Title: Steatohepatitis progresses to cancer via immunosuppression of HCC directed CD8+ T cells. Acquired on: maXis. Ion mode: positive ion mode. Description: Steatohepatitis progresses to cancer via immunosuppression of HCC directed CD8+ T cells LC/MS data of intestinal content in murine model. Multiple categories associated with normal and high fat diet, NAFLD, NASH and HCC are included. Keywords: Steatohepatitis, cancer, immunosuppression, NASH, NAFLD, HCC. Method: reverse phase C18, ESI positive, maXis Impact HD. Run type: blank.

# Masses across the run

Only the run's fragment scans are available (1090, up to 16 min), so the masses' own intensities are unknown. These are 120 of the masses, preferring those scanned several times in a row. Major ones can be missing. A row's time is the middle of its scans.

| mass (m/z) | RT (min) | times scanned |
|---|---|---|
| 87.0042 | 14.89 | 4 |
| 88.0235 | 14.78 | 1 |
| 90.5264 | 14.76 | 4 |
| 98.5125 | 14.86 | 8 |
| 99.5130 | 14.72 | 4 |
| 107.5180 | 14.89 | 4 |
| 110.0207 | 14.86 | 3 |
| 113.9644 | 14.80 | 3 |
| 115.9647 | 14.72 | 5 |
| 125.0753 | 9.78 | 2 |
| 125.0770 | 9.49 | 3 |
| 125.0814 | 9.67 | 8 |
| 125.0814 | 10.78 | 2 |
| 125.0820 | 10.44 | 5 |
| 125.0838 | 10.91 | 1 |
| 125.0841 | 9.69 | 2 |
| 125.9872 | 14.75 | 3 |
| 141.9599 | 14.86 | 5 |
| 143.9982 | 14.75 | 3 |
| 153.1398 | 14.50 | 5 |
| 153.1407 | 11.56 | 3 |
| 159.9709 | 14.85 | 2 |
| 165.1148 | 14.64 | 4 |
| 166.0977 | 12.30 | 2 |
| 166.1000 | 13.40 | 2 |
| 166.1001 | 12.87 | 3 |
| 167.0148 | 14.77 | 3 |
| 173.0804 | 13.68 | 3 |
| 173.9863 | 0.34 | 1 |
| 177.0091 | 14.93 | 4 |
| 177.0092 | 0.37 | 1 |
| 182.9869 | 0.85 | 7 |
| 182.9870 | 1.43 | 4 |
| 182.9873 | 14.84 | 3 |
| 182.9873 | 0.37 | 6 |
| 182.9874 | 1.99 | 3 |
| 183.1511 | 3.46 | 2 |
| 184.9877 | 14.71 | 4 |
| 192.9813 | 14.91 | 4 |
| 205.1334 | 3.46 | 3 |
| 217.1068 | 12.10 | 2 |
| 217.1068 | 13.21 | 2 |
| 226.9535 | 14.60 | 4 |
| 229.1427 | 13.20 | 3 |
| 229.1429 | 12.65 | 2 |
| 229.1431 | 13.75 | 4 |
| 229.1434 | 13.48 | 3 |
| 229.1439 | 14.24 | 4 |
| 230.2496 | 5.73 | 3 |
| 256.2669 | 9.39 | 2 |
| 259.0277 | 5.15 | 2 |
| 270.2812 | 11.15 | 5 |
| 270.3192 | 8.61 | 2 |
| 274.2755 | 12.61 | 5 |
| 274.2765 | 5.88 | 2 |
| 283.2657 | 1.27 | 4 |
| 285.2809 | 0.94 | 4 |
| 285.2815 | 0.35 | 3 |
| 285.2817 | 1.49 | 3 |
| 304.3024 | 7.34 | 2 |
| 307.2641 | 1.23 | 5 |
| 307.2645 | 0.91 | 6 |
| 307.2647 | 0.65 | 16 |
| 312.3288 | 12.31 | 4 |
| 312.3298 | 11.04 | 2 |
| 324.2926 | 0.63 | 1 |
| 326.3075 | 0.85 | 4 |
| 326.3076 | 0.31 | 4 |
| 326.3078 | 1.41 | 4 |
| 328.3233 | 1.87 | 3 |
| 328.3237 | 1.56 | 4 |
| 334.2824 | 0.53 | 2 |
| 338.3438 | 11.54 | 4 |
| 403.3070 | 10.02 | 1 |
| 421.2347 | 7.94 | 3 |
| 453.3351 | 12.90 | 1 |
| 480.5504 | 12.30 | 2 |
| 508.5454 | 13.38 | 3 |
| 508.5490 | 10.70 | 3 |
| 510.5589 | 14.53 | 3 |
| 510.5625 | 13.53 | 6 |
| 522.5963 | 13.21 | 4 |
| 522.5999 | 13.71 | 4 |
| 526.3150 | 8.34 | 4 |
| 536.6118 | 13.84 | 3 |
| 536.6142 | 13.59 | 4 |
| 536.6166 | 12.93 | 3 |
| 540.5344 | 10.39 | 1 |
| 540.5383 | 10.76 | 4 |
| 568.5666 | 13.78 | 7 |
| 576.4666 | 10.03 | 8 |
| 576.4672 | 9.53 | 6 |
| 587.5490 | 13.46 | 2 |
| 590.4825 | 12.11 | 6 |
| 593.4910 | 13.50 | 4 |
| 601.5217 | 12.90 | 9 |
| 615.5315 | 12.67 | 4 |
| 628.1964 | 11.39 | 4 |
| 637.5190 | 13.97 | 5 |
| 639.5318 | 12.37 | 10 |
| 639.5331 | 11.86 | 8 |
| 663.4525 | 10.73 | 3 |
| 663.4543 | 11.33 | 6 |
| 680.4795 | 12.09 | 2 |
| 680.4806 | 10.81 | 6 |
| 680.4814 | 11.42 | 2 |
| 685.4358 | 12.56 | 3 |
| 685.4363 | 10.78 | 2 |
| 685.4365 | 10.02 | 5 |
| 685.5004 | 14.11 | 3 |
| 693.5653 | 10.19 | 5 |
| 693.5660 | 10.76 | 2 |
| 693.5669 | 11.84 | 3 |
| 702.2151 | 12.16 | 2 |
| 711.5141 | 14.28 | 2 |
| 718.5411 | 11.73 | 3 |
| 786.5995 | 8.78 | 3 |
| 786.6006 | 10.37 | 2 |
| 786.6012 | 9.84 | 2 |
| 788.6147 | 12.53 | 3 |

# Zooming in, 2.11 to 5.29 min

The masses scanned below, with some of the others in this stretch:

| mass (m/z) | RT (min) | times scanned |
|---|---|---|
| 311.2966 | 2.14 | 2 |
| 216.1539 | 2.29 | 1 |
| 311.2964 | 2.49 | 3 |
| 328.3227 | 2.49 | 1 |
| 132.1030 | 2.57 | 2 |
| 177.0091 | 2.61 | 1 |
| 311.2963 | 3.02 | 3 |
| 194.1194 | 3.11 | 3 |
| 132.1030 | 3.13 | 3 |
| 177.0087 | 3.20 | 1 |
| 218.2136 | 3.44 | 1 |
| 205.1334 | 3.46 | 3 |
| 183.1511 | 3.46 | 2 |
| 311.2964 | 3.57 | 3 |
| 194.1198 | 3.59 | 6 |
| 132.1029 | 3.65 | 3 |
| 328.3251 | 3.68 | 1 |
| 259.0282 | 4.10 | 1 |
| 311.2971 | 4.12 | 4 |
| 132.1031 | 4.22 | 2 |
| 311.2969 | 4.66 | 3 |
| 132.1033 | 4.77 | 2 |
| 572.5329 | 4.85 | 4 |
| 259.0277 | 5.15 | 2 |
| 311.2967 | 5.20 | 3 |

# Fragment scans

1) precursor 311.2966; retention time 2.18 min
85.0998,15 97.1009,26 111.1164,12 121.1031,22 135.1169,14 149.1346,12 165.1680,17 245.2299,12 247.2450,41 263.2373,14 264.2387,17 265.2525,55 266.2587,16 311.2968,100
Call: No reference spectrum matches. No confident formula. Neutral losses: C2H6O to 265.2525. Fragments with one fitting formula: 111.1164 C8H15+, 97.1009 C7H13+, 85.0998 C6H13+.

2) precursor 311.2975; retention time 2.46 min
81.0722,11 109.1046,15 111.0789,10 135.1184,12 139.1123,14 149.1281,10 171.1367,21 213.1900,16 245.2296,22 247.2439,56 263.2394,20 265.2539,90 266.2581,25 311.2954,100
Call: Ion formula probably C20H39O2+. This scan alone may not settle the call.
Peak assignments: 111.0789 C7H11O+; 135.1184 C10H15+; 139.1123 C9H15O+; 171.1367 C10H19O2+; 247.2439 C18H31+; 263.2394 C18H31O+; 265.2539 C18H33O+ loss of C2H6O; 311.2954 precursor

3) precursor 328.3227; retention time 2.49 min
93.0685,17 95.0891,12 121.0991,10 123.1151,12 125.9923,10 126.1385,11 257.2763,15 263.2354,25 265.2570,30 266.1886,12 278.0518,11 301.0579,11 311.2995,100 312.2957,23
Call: Ion formula probably C20H42NO2+. Another ion of the same compound would help confirm this. Some main peaks are unassigned, so the spectrum may be mixed.

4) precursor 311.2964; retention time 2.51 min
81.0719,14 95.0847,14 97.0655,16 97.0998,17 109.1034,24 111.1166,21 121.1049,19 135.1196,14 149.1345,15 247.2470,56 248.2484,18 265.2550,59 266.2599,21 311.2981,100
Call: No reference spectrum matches. No confident formula. Neutral losses: C2H6O to 265.2550. Fragments with one fitting formula: 111.1166 C8H15+, 97.0998 C7H13+.

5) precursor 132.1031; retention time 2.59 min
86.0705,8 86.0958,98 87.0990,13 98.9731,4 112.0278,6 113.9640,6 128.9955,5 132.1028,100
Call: [M+H]+ of C6H13NO2; a weak lead is Leucine, CC(C)CC(N)C(=O)O or something close to it.
Peak assignments: 86.0958 C5H12N+ loss of CH2O2; 132.1028 precursor

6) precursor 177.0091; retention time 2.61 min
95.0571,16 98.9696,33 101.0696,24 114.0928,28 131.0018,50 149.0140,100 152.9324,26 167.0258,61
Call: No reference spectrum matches. No confident formula. Neutral losses: CO to 149.0140.

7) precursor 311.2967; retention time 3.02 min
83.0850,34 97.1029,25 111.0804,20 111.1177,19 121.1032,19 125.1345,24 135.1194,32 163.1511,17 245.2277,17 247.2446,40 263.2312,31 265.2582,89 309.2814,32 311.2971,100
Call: Ion formula probably C20H39O2+.

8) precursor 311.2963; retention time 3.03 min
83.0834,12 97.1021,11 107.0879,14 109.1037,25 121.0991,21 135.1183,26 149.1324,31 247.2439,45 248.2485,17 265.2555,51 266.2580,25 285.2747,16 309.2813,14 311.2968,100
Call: Ion formula probably C20H39O2+.

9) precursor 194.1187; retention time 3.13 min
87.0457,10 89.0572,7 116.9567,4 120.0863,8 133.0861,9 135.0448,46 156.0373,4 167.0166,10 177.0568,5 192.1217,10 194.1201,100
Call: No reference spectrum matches. No confident formula. Neutral losses: C3H9N to 135.0448. Fragments with one fitting formula: 87.0457 C4H7O2+.

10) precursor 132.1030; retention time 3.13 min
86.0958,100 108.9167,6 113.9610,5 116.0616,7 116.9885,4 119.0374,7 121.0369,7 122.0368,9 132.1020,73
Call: C6H14NO2+; most likely C6H13NO2 as [M+H]+. No structure assigned.
Possible structures for C6H13NO2 [M+H]+ (probability): Leucine, CC(C)CC(N)C(=O)O: 0.13; Isoleucine, CCC(C)C(N)C(=O)O: 0.04; none of these: 0.83
Peak assignments: 86.0958 C5H12N+ loss of CH2O2; 132.1020 precursor

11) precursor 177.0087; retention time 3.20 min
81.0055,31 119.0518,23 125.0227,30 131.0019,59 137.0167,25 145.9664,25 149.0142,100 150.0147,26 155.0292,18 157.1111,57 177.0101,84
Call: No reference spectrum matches. No confident formula. Neutral losses: CO to 149.0142, CH5N to 145.9664, CH2O2 to 131.0019.

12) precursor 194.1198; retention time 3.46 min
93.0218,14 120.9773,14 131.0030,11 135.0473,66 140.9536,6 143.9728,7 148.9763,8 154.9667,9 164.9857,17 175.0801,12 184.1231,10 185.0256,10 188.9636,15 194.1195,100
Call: The ion is C11H16NO2+. This scan alone may not settle the call. Some main peaks are unassigned, so the spectrum may be mixed.

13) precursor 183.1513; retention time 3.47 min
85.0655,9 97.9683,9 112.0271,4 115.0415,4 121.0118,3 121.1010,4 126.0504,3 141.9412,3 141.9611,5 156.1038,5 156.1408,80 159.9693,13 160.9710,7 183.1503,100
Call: Ion formula probably C10H19N2O+. This scan alone may not settle the call.

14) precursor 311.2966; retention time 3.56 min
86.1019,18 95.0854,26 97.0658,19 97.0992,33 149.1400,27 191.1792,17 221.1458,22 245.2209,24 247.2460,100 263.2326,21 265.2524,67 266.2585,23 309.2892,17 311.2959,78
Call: Ion formula probably C20H39O2+. Some main peaks are unassigned, so the spectrum may be mixed.

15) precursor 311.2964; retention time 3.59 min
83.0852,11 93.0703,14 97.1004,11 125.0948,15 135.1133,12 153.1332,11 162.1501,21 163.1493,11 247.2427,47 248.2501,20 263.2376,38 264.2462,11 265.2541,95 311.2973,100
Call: Tentatively the lipid FA 18:1 ethyl ester (C20H38O2, [M+H]+).
Peak assignments: 83.0852 C6H11+; 93.0703 C7H9+; 97.1004 C7H13+; 125.0948 C8H13O+; 163.1493 C12H19+; 247.2427 C18H31+; 263.2376 C18H31O+; 265.2541 C18H33O+ loss of C2H6O; 311.2973 precursor

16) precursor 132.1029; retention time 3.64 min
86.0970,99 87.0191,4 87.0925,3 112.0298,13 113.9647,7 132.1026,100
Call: [M+H]+ of C6H13NO2; a weak lead is Leucine, CC(C)CC(N)C(=O)O or something close to it.
Peak assignments: 86.0970 C5H12N+ loss of CH2O2; 132.1026 precursor

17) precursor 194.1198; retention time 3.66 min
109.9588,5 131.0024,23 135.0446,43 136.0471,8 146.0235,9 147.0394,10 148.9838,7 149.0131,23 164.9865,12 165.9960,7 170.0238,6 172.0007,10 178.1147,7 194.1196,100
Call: Ion formula probably C11H16NO2+. This scan alone may not settle the call.

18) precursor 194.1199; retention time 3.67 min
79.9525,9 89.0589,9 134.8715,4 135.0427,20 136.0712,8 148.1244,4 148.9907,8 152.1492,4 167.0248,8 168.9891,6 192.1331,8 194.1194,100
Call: Ion formula probably C11H16NO2+. This scan alone may not settle the call.

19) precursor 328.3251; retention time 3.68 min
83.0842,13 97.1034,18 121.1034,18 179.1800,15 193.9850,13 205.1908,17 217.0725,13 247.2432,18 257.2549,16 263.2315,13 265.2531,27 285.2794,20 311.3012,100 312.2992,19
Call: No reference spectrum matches. No confident formula. Fragments with one fitting formula: 83.0842 C6H11+.

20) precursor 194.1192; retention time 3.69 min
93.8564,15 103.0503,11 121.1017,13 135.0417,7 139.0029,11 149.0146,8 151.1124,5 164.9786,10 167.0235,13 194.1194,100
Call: Ion formula probably C11H16NO2+. This scan alone may not settle the call.

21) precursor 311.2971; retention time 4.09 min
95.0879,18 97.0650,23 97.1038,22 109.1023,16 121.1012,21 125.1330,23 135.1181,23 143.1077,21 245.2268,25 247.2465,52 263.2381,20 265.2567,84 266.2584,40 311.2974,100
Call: Ion formula probably C20H39O2+.

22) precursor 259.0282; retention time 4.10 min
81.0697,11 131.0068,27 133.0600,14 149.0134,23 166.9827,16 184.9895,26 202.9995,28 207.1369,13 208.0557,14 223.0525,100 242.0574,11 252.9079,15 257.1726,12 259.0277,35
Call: Probably not a sample metabolite as such: iron adduct ion, FeC9H15O5+.

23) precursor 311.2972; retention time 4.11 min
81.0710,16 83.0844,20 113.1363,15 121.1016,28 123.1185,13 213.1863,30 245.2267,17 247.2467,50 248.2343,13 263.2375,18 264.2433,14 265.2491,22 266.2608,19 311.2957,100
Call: Ion formula probably C20H39O2+. This scan alone may not settle the call.

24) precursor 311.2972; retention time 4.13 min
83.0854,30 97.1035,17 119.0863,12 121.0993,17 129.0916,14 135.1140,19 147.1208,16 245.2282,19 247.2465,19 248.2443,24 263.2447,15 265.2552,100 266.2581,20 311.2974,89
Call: Ion formula probably C20H39O2+.
Peak assignments: 83.0854 C6H11+; 119.0863 C9H11+; 121.0993 C9H13+; 129.0916 C7H13O2+; 245.2282 C18H29+; 265.2552 C18H33O+ loss of C2H6O; 311.2974 precursor

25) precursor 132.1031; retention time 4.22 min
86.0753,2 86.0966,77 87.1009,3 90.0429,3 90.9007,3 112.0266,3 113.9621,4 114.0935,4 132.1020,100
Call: [M+H]+ of C6H13NO2; a weak lead is Leucine, CC(C)CC(N)C(=O)O or something close to it. This scan alone may not settle the call.
Peak assignments: 86.0966 C5H12N+ loss of CH2O2; 132.1020 precursor

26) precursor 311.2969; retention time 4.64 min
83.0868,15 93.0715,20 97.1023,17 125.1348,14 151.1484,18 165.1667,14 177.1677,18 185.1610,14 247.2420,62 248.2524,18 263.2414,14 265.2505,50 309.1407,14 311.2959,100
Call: C20H39O2+; most likely C20H38O2 as [M+H]+. No structure assigned.

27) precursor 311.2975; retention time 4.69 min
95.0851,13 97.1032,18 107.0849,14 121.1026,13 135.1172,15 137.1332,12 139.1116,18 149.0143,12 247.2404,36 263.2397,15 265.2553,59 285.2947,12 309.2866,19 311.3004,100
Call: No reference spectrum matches. No confident formula. Neutral losses: C2H6O to 265.2553. Fragments with one fitting formula: 137.1332 C10H17+.

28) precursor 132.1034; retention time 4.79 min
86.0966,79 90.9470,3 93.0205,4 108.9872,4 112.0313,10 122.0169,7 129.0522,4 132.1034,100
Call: C6H14NO2+; most likely C6H13NO2 as [M+H]+. No structure assigned. This scan alone may not settle the call.
Possible structures for C6H13NO2 [M+H]+ (probability): Isoleucine, CCC(C)C(N)C(=O)O: 0.23; Leucine, CC(C)CC(N)C(=O)O: 0.04; none of these: 0.73
Peak assignments: 86.0966 C5H12N+ loss of CH2O2; 132.1034 precursor

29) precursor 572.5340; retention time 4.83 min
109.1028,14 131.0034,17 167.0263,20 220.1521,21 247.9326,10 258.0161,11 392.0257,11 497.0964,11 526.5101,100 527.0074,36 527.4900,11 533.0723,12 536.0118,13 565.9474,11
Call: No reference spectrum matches. No confident formula. Fragments with one fitting formula: 109.1028 C8H13+.

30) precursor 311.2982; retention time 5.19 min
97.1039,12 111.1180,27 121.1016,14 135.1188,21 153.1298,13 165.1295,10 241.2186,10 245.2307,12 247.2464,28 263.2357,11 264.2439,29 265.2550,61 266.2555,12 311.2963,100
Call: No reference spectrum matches. No confident formula. Neutral losses: C2H6O to 265.2550. Fragments with one fitting formula: 111.1180 C8H15+.

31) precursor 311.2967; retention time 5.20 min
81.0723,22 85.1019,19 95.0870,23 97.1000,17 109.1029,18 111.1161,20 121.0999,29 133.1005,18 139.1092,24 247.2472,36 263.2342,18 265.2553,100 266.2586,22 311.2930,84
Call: C20H39O2+; most likely C20H38O2 as [M+H]+. No structure assigned.
Peak assignments: 85.1019 C6H13+; 95.0870 C7H11+; 97.1000 C7H13+; 109.1029 C8H13+; 111.1161 C8H15+; 121.0999 C9H13+; 133.1005 C10H13+; 263.2342 C18H31O+; 265.2553 C18H33O+ loss of C2H6O; 311.2930 precursor

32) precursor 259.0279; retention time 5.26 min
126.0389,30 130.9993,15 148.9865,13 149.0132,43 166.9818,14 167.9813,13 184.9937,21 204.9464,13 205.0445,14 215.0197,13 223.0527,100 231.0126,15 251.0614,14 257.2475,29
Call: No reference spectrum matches. No confident formula. Neutral losses: HCl to 223.0527.

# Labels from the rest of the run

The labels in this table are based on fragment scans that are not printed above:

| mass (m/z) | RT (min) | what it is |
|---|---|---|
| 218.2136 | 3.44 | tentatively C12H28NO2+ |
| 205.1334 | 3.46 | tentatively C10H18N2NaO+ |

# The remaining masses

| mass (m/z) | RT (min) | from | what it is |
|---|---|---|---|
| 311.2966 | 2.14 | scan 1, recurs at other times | unassigned (perhaps background, or a peak's tail) |
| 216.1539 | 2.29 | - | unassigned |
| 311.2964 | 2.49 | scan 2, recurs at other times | tentatively C20H39O2+ (perhaps background, or a peak's tail) |
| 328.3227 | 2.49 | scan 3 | tentatively C20H42NO2+ (the spectrum may be mixed) |
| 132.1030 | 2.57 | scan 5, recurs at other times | tentatively Leucine or an isomer, C6H13NO2 [M+H]+ (perhaps background, or a peak's tail) |
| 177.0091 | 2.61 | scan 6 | unassigned |
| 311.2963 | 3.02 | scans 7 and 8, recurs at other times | tentatively C20H39O2+ (perhaps background, or a peak's tail) |
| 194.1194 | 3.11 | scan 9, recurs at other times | unassigned (perhaps background, or a peak's tail) |
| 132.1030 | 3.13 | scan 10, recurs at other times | probably C6H13NO2 [M+H]+ (perhaps background, or a peak's tail) |
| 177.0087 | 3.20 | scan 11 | unassigned |
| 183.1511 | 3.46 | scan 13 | tentatively C10H19N2O+ |
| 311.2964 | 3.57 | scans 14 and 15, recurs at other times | tentatively FA 18:1 ethyl ester, C20H38O2 [M+H]+ (perhaps background, or a peak's tail) |
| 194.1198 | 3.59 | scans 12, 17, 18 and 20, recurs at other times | probably C11H16NO2+ (the spectrum may be mixed) (perhaps background, or a peak's tail) |
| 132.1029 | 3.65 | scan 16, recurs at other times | tentatively Leucine or an isomer, C6H13NO2 [M+H]+ (perhaps background, or a peak's tail) |
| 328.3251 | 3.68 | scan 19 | unassigned |
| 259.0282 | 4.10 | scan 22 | probably an iron adduct ion |
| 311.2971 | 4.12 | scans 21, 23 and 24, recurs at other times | tentatively C20H39O2+ (perhaps background, or a peak's tail) |
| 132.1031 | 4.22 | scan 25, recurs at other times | tentatively Leucine or an isomer, C6H13NO2 [M+H]+ (perhaps background, or a peak's tail) |
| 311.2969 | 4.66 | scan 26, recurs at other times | probably C20H38O2 [M+H]+ (perhaps background, or a peak's tail) |
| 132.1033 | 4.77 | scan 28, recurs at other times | probably C6H13NO2 [M+H]+ (perhaps background, or a peak's tail) |
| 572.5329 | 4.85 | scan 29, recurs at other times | unassigned (perhaps background, or a peak's tail) |
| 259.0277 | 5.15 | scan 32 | unassigned |
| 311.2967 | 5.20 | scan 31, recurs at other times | probably C20H38O2 [M+H]+ (perhaps background, or a peak's tail) |